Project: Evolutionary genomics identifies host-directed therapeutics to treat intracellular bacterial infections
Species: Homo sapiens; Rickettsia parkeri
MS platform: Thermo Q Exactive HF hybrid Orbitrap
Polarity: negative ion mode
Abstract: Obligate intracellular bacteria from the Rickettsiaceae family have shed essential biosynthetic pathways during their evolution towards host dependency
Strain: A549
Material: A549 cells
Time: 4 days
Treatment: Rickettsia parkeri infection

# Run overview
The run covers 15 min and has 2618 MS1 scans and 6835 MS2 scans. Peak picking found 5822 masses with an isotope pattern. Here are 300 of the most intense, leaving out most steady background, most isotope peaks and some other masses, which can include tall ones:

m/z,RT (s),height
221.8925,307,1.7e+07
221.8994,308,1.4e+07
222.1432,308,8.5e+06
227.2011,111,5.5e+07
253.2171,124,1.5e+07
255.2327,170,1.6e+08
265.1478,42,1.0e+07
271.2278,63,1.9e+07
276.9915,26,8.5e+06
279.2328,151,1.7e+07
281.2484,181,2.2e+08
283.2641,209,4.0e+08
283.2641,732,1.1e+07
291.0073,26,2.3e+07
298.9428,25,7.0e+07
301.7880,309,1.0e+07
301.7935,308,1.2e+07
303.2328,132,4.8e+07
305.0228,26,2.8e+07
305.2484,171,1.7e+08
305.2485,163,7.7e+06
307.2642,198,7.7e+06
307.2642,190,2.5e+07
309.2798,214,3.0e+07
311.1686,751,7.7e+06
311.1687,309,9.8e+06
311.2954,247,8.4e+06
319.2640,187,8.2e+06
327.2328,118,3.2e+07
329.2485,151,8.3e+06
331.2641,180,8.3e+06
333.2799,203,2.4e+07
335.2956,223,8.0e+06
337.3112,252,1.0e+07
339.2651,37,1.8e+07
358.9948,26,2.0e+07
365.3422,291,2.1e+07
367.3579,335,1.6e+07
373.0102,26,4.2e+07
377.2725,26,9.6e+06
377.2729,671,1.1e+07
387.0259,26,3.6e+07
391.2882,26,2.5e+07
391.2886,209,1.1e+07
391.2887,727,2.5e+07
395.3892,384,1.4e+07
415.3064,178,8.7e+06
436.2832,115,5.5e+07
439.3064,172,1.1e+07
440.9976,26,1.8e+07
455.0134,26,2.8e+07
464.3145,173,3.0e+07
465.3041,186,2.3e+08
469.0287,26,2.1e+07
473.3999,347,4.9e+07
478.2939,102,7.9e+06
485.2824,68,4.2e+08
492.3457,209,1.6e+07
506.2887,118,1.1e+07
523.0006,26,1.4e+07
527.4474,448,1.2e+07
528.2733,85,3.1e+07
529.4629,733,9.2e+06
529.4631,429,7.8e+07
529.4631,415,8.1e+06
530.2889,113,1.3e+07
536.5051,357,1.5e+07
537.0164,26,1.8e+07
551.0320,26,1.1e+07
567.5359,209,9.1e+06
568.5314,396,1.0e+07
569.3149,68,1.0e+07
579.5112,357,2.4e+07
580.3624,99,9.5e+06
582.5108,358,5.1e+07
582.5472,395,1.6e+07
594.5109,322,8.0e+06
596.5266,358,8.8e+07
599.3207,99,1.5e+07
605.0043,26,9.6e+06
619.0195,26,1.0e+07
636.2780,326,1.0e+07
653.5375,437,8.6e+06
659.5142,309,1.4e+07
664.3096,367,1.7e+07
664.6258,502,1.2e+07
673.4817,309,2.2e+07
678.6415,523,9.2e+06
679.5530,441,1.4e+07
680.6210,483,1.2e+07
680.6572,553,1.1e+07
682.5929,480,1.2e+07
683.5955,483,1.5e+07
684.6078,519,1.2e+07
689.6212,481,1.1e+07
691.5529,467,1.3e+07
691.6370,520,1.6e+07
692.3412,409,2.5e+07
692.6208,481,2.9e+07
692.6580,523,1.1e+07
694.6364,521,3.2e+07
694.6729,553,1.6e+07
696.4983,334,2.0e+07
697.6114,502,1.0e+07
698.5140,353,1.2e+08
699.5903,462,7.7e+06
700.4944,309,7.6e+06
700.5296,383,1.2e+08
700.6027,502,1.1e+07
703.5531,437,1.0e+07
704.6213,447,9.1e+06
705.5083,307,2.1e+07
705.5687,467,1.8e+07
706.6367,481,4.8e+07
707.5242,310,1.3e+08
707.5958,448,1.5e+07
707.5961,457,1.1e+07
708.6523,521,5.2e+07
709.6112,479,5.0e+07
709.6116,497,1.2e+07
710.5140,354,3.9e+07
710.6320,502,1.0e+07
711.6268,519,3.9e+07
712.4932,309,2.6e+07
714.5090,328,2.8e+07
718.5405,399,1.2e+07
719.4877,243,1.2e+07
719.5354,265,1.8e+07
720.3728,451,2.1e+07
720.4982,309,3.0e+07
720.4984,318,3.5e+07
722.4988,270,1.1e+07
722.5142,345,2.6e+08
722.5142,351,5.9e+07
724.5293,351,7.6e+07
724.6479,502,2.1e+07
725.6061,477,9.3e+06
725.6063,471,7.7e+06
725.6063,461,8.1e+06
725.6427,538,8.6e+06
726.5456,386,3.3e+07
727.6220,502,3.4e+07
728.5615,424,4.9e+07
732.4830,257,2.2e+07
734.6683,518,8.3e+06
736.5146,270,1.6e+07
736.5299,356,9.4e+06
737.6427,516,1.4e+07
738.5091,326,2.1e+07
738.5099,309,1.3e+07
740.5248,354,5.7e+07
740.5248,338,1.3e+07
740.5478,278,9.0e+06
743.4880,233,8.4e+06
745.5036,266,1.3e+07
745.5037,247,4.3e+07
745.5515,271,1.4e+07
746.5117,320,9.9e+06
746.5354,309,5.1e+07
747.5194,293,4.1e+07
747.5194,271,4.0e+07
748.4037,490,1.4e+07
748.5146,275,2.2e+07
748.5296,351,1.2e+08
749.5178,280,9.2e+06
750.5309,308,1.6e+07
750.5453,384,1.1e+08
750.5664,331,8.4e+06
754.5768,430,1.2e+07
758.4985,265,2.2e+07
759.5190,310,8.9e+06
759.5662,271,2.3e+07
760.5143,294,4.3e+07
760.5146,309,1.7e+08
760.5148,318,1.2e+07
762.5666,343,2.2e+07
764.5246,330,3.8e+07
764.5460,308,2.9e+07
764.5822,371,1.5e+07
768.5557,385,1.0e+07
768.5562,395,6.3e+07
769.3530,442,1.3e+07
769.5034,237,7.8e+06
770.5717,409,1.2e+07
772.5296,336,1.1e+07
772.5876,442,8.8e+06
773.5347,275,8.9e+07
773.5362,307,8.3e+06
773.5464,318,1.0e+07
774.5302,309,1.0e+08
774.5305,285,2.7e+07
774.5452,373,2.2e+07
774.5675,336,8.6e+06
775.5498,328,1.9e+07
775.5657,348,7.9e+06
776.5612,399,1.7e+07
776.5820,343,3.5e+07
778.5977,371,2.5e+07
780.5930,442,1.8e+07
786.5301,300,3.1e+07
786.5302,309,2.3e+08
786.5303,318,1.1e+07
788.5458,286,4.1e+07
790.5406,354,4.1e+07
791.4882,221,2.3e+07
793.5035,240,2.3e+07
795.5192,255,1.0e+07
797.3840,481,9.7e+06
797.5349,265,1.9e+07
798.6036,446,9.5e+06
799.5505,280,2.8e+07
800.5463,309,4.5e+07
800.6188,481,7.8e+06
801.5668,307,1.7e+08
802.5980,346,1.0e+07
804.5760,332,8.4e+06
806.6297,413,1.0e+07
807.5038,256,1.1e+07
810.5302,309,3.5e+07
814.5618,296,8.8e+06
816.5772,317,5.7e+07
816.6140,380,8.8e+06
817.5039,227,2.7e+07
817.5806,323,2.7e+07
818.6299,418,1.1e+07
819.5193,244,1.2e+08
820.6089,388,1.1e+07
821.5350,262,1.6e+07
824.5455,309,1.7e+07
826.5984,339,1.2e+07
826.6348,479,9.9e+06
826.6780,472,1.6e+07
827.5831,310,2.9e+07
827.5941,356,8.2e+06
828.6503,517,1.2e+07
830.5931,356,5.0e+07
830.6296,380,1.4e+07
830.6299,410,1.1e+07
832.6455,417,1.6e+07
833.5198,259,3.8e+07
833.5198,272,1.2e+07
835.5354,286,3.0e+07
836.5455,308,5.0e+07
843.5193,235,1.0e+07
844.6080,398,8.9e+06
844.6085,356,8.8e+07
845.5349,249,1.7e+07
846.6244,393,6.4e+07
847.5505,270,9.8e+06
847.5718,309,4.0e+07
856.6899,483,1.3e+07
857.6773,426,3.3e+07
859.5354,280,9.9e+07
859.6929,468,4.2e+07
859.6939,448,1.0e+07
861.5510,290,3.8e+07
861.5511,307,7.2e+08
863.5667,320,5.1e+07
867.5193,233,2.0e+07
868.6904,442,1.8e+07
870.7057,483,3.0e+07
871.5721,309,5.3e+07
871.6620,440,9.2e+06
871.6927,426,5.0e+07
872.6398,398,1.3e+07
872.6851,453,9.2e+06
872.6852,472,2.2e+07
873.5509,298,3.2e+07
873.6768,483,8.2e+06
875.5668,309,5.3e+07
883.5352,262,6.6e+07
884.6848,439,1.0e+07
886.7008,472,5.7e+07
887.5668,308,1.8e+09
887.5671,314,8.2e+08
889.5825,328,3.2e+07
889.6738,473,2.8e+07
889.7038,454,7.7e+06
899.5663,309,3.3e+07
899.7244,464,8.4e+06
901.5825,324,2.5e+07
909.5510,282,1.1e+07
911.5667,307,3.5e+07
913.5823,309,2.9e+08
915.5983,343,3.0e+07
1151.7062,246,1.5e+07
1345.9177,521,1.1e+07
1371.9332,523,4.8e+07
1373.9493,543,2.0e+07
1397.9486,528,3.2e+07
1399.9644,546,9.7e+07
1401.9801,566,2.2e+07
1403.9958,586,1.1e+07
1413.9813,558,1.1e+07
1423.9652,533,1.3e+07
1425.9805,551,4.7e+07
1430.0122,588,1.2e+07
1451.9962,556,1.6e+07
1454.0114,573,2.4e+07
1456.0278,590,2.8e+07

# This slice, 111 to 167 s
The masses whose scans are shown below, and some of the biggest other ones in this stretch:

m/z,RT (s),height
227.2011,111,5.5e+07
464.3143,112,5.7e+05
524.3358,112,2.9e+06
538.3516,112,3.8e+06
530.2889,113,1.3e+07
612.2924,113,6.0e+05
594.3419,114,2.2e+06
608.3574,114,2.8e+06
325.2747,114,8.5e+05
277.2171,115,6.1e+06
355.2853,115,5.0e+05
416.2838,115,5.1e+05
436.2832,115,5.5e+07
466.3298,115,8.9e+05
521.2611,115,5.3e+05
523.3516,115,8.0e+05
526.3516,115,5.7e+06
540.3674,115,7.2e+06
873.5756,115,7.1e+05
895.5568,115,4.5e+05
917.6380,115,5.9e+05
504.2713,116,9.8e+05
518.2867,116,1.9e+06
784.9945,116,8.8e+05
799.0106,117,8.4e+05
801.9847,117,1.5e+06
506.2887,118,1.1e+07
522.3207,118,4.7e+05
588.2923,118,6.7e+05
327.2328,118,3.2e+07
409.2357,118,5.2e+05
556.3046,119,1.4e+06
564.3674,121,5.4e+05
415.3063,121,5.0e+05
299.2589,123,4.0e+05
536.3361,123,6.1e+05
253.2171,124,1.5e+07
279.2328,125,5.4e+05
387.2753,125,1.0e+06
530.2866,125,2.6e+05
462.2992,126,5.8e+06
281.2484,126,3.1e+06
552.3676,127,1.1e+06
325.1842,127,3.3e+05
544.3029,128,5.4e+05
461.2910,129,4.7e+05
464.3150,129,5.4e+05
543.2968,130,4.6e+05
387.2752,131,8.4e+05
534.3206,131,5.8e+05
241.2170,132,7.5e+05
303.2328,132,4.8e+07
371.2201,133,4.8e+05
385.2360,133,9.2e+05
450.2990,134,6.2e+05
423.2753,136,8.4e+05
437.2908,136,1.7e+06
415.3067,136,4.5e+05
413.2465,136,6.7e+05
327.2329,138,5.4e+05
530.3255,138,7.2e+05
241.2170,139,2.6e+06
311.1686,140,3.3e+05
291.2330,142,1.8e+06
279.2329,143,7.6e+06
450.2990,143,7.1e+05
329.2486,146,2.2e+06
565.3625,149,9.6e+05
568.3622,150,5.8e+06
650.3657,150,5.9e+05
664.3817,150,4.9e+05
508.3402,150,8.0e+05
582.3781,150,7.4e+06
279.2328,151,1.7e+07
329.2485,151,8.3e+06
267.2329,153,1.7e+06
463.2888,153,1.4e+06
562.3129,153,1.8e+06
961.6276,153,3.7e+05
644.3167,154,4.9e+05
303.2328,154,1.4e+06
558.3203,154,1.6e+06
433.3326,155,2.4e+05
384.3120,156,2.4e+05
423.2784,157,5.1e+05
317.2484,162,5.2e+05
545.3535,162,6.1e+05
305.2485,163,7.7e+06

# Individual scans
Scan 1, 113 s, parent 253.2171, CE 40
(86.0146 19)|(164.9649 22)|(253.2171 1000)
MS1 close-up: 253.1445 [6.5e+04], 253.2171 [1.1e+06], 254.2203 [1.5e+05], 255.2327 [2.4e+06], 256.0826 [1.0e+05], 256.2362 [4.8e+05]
Best ion formula, uncertain: C16H29O2-. This scan alone may not settle the call.

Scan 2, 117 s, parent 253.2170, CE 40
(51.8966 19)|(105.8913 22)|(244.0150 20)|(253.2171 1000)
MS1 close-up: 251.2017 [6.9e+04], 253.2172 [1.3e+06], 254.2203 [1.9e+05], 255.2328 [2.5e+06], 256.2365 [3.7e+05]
Best ion formula, uncertain: C16H29O2-. This scan alone may not settle the call.

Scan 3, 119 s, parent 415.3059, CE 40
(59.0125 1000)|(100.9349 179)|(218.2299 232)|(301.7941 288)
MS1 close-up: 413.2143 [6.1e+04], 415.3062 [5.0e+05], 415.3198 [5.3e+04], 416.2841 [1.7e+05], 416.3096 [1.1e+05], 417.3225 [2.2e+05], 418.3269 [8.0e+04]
Best ion formula, uncertain: C23H43O6-. This scan alone may not settle the call.

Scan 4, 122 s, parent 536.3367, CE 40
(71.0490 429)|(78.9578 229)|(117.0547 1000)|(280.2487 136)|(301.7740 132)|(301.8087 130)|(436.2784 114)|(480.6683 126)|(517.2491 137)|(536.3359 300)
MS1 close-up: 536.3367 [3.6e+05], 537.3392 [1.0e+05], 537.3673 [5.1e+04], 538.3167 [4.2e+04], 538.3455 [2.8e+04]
Best ion formula, uncertain: C26H51NO8P-.

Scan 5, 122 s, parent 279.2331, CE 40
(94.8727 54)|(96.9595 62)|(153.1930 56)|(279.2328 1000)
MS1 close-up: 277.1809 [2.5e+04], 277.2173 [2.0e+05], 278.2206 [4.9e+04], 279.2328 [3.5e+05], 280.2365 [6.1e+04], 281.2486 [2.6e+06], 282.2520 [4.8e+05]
Best ion formula, uncertain: C18H31O2-.

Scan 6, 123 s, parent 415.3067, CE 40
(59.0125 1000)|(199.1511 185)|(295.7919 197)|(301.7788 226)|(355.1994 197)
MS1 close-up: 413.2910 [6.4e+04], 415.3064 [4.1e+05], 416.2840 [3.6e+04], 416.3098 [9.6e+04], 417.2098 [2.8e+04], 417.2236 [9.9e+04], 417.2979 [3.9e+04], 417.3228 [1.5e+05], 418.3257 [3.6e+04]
Best ion formula, uncertain: C23H43O6-. This scan alone may not settle the call.

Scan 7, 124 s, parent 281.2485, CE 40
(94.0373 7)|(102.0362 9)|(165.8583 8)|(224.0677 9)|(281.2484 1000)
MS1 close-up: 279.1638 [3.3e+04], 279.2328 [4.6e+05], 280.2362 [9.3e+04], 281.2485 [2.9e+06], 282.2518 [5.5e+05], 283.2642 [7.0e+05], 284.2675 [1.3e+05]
Best ion formula, uncertain: C18H33O2-. This scan alone may not settle the call.

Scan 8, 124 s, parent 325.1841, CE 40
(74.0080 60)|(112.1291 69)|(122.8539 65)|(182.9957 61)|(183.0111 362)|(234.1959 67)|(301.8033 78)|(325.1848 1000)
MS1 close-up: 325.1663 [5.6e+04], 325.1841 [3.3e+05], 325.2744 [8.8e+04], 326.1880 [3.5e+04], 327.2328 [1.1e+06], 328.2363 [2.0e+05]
Ion formula C18H29O3S-; adduct and structure open. This scan alone may not settle the call.

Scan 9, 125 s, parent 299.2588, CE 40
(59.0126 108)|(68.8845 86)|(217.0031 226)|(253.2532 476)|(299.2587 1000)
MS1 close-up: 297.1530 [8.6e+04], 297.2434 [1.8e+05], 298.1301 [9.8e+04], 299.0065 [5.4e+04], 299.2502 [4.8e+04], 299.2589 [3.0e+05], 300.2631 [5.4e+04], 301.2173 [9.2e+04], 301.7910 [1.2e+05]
Best ion formula, uncertain: C18H35O3-.
Peak formulas, by exact mass: 299.2587 precursor; 253.2532 C17H33O- (loss of CH2O2)

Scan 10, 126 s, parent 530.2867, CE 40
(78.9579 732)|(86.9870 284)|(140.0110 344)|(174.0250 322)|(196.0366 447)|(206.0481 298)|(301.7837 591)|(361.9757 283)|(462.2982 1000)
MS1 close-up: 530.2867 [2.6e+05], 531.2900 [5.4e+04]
Best ion formula, uncertain: C24H46NNaO8P-. This ion alone may not settle the call.
Peak formulas, by exact mass: 462.2982 C23H45NO6P- (loss of CHNaO2); 196.0366 C9H8O5-•

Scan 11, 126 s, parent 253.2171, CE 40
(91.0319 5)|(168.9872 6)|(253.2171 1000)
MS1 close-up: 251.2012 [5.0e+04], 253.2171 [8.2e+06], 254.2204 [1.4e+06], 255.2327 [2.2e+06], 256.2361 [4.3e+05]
Best ion formula, uncertain: C16H29O2-. This scan alone may not settle the call.

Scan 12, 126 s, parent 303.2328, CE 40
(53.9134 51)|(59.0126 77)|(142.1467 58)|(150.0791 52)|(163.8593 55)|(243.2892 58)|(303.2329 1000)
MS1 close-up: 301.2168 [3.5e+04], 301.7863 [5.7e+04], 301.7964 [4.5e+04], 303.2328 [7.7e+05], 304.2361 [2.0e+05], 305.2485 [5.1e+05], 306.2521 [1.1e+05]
Best ion formula, uncertain: C20H31O2-. This scan alone may not settle the call.

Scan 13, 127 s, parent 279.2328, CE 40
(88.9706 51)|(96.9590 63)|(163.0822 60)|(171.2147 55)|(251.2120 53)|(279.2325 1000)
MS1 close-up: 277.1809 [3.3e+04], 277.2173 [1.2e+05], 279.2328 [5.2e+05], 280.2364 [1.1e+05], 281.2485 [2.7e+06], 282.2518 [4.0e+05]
Best ion formula, uncertain: C18H31O2-. This scan alone may not settle the call.

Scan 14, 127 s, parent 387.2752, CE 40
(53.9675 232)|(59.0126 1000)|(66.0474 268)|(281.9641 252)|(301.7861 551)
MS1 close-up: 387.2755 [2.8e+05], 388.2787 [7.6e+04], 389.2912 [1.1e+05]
Best ion formula, uncertain: C21H39O6-. This scan alone may not settle the call.

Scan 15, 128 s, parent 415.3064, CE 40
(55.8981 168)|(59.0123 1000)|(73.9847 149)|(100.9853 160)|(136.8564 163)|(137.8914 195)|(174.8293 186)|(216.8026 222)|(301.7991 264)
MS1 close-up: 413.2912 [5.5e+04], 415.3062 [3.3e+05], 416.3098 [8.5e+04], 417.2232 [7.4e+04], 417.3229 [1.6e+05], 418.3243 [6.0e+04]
Best ion formula, uncertain: C23H43O6-. This scan alone may not settle the call. Much of the strong signal is not assigned to this ion.

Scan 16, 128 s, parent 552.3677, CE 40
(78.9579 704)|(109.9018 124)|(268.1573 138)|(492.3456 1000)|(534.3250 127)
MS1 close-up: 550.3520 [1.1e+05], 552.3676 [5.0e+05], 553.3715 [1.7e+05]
Ion formula C27H55NO8P-; adduct and structure open.

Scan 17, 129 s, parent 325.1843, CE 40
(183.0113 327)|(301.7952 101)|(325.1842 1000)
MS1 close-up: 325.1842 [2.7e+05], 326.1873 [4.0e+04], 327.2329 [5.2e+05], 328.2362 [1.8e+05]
[M-H]- of C18H30O3S; a weak lead is 4-dodecan-3-ylbenzenesulfonic acid, CCCCCCCCCC(CC)c1ccc(S(=O)(=O)O)cc1 or something close to it. Likely class: Benzene and substituted derivatives.
Peak formulas, by exact mass: 325.1842 precursor; 183.0113 C8H7O3S-
Chance of each structure for C18H30O3S [M-H]-: 4-dodecan-3-ylbenzenesulfonic acid, CCCCCCCCCC(CC)c1ccc(S(=O)(=O)O)cc1 0.28; Dodecylbenzenesulfonic acid, CCCCCCCCCCCCc1ccc(S(=O)(=O)O)cc1 0.09; 4-dodecan-4-ylbenzenesulfonic acid, CCCCCCCCC(CCC)c1ccc(S(=O)(=O)O)cc1 0.07; 4-dodecan-6-ylbenzenesulfonic acid, CCCCCCC(CCCCC)c1ccc(S(=O)(=O)O)cc1 0.06; 4-dodecan-5-ylbenzenesulfonic acid, CCCCCCCC(CCCC)c1ccc(S(=O)(=O)O)cc1 0.06; something else 0.44

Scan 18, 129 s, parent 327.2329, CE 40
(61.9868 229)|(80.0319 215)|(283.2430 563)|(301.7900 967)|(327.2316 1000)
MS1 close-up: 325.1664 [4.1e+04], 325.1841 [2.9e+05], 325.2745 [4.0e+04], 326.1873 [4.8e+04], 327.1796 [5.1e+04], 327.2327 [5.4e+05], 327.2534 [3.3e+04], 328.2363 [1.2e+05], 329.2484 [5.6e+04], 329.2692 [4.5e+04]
Best ion formula, uncertain: C22H31O2-. This scan alone may not settle the call.

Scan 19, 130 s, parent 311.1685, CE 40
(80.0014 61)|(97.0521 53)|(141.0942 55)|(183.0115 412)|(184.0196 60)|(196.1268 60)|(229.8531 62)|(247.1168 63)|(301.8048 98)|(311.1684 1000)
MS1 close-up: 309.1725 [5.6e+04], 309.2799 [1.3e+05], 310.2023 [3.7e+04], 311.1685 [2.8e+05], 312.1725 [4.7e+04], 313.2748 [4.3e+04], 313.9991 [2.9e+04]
Likely formula C17H28O3S ([M-H]-, ion C17H27O3S-). Likely class: Benzene and substituted derivatives. This scan alone may not settle the call.
Peak formulas, by exact mass: 311.1684 precursor; 247.1168 C15H19OS-; 184.0196 C8H8O3S-•; 183.0115 C8H7O3S-
Chance of each structure for C17H28O3S [M-H]-: 4-undecan-3-ylbenzenesulfonic acid, CCCCCCCCC(CC)c1ccc(S(=O)(=O)O)cc1 0.12; 4-undecan-6-ylbenzenesulfonic acid, CCCCCC(CCCCC)c1ccc(S(=O)(=O)O)cc1 0.10; C11-LAS, CCCCCCC(CCCC)c1ccc(S(=O)(=O)O)cc1 0.06; 4-undecan-2-ylbenzenesulfonic acid, CCCCCCCCCC(C)c1ccc(S(=O)(=O)O)cc1 0.06; something else 0.66

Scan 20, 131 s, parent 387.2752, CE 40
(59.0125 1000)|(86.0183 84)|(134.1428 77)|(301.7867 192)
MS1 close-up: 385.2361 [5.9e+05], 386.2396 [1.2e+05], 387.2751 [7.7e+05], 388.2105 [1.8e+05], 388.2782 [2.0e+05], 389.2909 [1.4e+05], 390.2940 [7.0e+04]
Best ion formula, uncertain: C21H39O6-. This scan alone may not settle the call.

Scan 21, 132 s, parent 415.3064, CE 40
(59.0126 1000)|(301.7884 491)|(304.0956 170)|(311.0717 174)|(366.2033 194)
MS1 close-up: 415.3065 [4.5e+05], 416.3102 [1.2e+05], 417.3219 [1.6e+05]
Best ion formula, uncertain: C23H43O6-. This scan alone may not settle the call. Much of the strong signal is not assigned to this ion.

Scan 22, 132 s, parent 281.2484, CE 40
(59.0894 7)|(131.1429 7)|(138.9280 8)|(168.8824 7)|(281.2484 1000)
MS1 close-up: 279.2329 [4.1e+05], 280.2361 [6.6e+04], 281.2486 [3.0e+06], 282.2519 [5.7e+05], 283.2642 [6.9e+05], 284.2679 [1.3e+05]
Best ion formula, uncertain: C18H33O2-. This scan alone may not settle the call.

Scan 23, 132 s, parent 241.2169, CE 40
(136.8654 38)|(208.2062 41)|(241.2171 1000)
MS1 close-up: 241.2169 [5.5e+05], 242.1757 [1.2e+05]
Best ion formula, uncertain: C15H29O2-. This scan alone may not settle the call.

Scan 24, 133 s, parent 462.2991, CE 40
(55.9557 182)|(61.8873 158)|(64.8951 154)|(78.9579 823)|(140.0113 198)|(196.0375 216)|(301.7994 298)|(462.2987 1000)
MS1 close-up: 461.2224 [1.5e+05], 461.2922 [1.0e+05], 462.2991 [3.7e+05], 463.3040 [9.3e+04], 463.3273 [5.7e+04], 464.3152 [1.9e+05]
Ion formula C23H45NO6P-; adduct and structure open. This scan alone may not settle the call.

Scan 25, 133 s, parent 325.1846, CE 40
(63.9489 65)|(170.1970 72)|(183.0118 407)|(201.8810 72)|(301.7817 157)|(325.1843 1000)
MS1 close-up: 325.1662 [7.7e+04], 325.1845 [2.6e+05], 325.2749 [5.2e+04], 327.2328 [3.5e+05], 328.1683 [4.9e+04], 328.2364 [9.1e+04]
Best ion formula, uncertain: C18H29O3S-.
Peak formulas, by exact mass: 325.1843 precursor; 183.0118 C8H7O3S-
Chance of each structure for C18H30O3S [M-H]-: Dodecylbenzenesulfonic acid, CCCCCCCCCCCCc1ccc(S(=O)(=O)O)cc1 0.27; something else 0.73

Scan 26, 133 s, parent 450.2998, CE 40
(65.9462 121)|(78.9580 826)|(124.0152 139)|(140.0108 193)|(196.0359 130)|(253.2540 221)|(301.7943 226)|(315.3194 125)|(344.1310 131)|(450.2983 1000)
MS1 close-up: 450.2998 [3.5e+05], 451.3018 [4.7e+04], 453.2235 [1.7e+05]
Likely formula C22H46NO6P ([M-H]-, ion C22H45NO6P-).
Peak formulas, by exact mass: 450.2983 precursor; 253.2540 C17H33O-; 140.0108 C2H7NO4P-; 78.9580 O3P-

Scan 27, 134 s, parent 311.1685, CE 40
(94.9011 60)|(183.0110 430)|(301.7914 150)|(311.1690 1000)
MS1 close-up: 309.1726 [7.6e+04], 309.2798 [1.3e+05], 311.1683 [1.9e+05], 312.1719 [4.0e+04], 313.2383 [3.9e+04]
Likely formula C17H28O3S ([M-H]-, ion C17H27O3S-). This scan alone may not settle the call.
Peak formulas, by exact mass: 311.1690 precursor; 183.0110 C8H7O3S-
Chance of each structure for C17H28O3S [M-H]-: C11-LAS, CCCCCCC(CCCC)c1ccc(S(=O)(=O)O)cc1 0.18; 4-undecylbenzenesulfonic acid, CCCCCCCCCCCc1ccc(S(=O)(=O)O)cc1 0.06; 4-undecan-3-ylbenzenesulfonic acid, CCCCCCCCC(CC)c1ccc(S(=O)(=O)O)cc1 0.06; something else 0.70

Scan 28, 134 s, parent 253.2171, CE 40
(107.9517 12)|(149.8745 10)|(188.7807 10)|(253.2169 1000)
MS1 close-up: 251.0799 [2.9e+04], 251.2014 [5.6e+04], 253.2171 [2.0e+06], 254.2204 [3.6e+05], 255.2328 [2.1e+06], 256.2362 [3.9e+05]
Best ion formula, uncertain: C16H29O2-. This scan alone may not settle the call.

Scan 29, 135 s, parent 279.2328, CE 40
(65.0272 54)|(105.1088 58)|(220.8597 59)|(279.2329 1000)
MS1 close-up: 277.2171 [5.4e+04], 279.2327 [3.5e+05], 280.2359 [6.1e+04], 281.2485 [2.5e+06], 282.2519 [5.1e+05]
Best ion formula, uncertain: C18H31O2-. This scan alone may not settle the call.

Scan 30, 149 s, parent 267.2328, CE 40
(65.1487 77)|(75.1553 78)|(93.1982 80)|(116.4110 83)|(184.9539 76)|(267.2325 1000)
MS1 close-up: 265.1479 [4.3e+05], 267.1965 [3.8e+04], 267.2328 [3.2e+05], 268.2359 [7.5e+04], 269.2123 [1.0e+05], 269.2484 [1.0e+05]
Best ion formula, uncertain: C17H31O2-. This scan alone may not settle the call.

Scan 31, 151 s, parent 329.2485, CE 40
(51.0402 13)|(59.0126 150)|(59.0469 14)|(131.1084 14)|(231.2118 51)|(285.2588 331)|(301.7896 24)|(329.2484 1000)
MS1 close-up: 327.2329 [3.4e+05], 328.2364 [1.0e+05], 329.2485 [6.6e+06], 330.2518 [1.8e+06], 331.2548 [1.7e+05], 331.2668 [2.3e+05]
Tentatively the lipid FA 22:5 (C22H34O2, [M-H]-). This scan alone may not settle the call.
Peak formulas, by exact mass: 329.2484 precursor; 285.2588 C21H33- (loss of CO2); 231.2118 C17H27- (loss of C5H6O2); 131.1084 C7H15O2-

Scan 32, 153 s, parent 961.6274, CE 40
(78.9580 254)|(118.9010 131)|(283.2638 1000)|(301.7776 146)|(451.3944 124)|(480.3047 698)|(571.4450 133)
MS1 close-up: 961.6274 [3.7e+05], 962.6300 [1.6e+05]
Tentatively the lipid LPE 18:0 (C23H48NO7P, [2M-H]-). This ion alone may not settle the call.
Peak formulas, by exact mass: 571.4450 C28H64N2O7P-; 283.2638 C18H35O2-; 78.9580 O3P-

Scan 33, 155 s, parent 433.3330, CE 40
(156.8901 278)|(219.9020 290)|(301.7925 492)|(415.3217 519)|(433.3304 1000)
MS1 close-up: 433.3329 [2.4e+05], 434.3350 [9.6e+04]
Ion formula C27H45O4-; adduct and structure open.

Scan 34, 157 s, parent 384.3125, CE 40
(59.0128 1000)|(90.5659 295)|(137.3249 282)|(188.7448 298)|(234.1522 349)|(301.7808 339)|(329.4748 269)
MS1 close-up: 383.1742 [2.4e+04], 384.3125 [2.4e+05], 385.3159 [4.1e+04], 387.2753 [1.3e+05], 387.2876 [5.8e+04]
Best ion formula, uncertain: C22H42NO4-. Much of the strong signal is not assigned to this ion.

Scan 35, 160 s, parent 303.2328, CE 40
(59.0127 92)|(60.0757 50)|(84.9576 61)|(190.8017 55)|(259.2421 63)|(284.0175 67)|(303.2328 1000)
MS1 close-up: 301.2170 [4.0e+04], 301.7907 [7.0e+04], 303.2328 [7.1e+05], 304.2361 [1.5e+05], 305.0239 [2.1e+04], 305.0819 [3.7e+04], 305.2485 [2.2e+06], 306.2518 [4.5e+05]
Best ion formula, uncertain: C20H31O2-. This scan alone may not settle the call.

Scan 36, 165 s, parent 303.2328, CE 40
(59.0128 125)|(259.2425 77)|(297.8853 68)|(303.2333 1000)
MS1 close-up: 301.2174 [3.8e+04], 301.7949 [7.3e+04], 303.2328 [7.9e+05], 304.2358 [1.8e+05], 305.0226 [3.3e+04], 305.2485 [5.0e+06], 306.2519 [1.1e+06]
Ion formula C20H31O2-; adduct and structure open. This scan alone may not settle the call.
Peak formulas, by exact mass: 303.2333 precursor; 259.2425 C19H31- (loss of CO2); 59.0128 C2H3O2-

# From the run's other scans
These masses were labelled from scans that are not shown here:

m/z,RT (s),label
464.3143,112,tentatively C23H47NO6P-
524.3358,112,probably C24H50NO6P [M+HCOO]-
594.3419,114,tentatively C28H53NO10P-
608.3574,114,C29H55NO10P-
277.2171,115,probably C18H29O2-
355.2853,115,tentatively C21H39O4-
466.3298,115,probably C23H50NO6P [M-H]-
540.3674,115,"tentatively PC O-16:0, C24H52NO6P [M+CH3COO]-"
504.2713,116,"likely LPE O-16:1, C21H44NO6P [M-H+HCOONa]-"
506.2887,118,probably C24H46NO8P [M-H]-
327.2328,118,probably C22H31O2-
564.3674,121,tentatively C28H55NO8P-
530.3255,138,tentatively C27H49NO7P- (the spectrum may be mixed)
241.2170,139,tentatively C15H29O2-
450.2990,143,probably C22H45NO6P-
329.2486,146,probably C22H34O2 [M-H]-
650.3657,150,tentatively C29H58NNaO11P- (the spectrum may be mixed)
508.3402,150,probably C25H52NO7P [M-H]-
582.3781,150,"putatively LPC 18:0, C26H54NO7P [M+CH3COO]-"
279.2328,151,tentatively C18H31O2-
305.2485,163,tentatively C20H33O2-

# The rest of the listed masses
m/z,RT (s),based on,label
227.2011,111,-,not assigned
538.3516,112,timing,probably [M+CH3COO]- of the molecule that gives 524.3358 (C24H50NO6P)
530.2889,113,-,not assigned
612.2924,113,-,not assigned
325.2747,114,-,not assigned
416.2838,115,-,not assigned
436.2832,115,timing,probably [M-H]- of the molecule that gives 504.2713 (likely LPE O-16:1)
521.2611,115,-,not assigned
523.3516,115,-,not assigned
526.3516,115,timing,probably [M+HCOO]- of the molecule that gives 540.3674 (tentatively PC O-16:0)
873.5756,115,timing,probably [2M-H]- of the molecule that gives 504.2713 (likely LPE O-16:1)
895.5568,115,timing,probably [2M+Na-2H]- of the molecule that gives 504.2713 (likely LPE O-16:1)
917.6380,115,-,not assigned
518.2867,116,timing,probably [M-H+CH3COONa]- of the molecule that gives 504.2713 (likely LPE O-16:1)
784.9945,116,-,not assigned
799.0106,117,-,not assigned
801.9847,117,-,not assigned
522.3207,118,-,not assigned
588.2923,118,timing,probably [M-H+CH3COONa]- of the molecule that gives 506.2887 (C24H46NO8P)
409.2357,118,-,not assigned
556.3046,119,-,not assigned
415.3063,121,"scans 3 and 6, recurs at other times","tentatively C23H43O6- (perhaps background, or a peak's tail)"
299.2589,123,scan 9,tentatively C18H35O3-
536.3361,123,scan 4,tentatively C26H51NO8P-
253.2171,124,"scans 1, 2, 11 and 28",tentatively C16H29O2-
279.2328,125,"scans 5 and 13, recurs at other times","tentatively C18H31O2- (perhaps background, or a peak's tail)"
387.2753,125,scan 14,tentatively C21H39O6-
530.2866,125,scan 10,tentatively C24H46NNaO8P-
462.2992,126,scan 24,probably C23H45NO6P-
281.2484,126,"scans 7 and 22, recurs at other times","tentatively C18H33O2- (perhaps background, or a peak's tail)"
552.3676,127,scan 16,probably C27H55NO8P-
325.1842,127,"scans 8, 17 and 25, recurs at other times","tentatively 4-dodecan-3-ylbenzenesulfonic acid or an isomer, C18H30O3S [M-H]-, usually a lab contaminant (perhaps background, or a peak's tail)"
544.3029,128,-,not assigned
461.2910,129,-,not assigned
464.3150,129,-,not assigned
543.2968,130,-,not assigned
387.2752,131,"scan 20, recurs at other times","tentatively C21H39O6- (perhaps background, or a peak's tail)"
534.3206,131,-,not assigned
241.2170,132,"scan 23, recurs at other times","tentatively C15H29O2- (perhaps background, or a peak's tail)"
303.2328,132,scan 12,"tentatively C20H31O2-, which with 371.2201 and 385.2360 fits [M-H]- of C20H32O2"
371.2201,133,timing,probably [M-H+HCOONa]- of the molecule that gives 303.2328 (tentatively C20H32O2)
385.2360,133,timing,probably [M-H+CH3COONa]- of the molecule that gives 303.2328 (tentatively C20H32O2)
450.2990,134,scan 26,probably C22H46NO6P [M-H]-
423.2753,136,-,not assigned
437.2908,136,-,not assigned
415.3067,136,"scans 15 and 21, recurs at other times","tentatively C23H43O6- (the spectrum may be mixed) (perhaps background, or a peak's tail)"
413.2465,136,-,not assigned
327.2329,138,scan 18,tentatively C22H31O2-
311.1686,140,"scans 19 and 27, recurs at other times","probably C17H28O3S [M-H]- (perhaps background, or a peak's tail)"
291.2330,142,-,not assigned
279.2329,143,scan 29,tentatively C18H31O2-
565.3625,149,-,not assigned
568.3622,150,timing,probably [M+HCOO]- of the molecule that gives 582.3781 (putatively LPC 18:0)
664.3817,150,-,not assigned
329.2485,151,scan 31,"tentatively FA 22:5, C22H34O2 [M-H]-"
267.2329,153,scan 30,tentatively C17H31O2-
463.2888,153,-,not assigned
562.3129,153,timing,probably [M-H+CH3COONa]- of the molecule that gives 961.6276 (tentatively LPE 18:0)
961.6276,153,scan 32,"tentatively LPE 18:0, C23H48NO7P [2M-H]-"
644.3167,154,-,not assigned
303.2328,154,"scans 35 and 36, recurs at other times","tentatively C20H31O2- (perhaps background, or a peak's tail)"
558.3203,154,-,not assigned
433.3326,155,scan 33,probably C27H45O4-
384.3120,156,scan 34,tentatively C22H42NO4- (the spectrum may be mixed)
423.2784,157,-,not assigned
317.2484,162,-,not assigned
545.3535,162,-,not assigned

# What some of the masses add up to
- At 112 s, 2 masses probably come from one molecule, C24H50NO6P: 524.3358 [M+HCOO]- and 538.3516 [M+CH3COO]-.
- At 115 s, 2 masses probably come from one molecule, tentatively PC O-16:0 (C24H52NO6P): 540.3674 [M+CH3COO]- and 526.3516 [M+HCOO]-.
- At 116 s, 5 masses probably come from one molecule, likely LPE O-16:1 (C21H44NO6P): 504.2713 [M-H+HCOONa]-, 436.2832 [M-H]-, 518.2867 [M-H+CH3COONa]-, 873.5756 [2M-H]- and 895.5568 [2M+Na-2H]-.
- At 118 s, 2 masses probably come from one molecule, C24H46NO8P: 506.2887 [M-H]- and 588.2923 [M-H+CH3COONa]-.
- At 132 s, 3 masses probably come from one molecule, C20H32O2: 303.2328 [M-H]-, 371.2201 [M-H+HCOONa]- and 385.2360 [M-H+CH3COONa]-.
- At 150 s, 2 masses probably come from one molecule, putatively LPC 18:0 (C26H54NO7P): 582.3781 [M+CH3COO]- and 568.3622 [M+HCOO]-.
- At 153 s, 2 masses probably come from one molecule, tentatively LPE 18:0 (C23H48NO7P): 961.6276 [2M-H]- and 562.3129 [M-H+CH3COONa]-.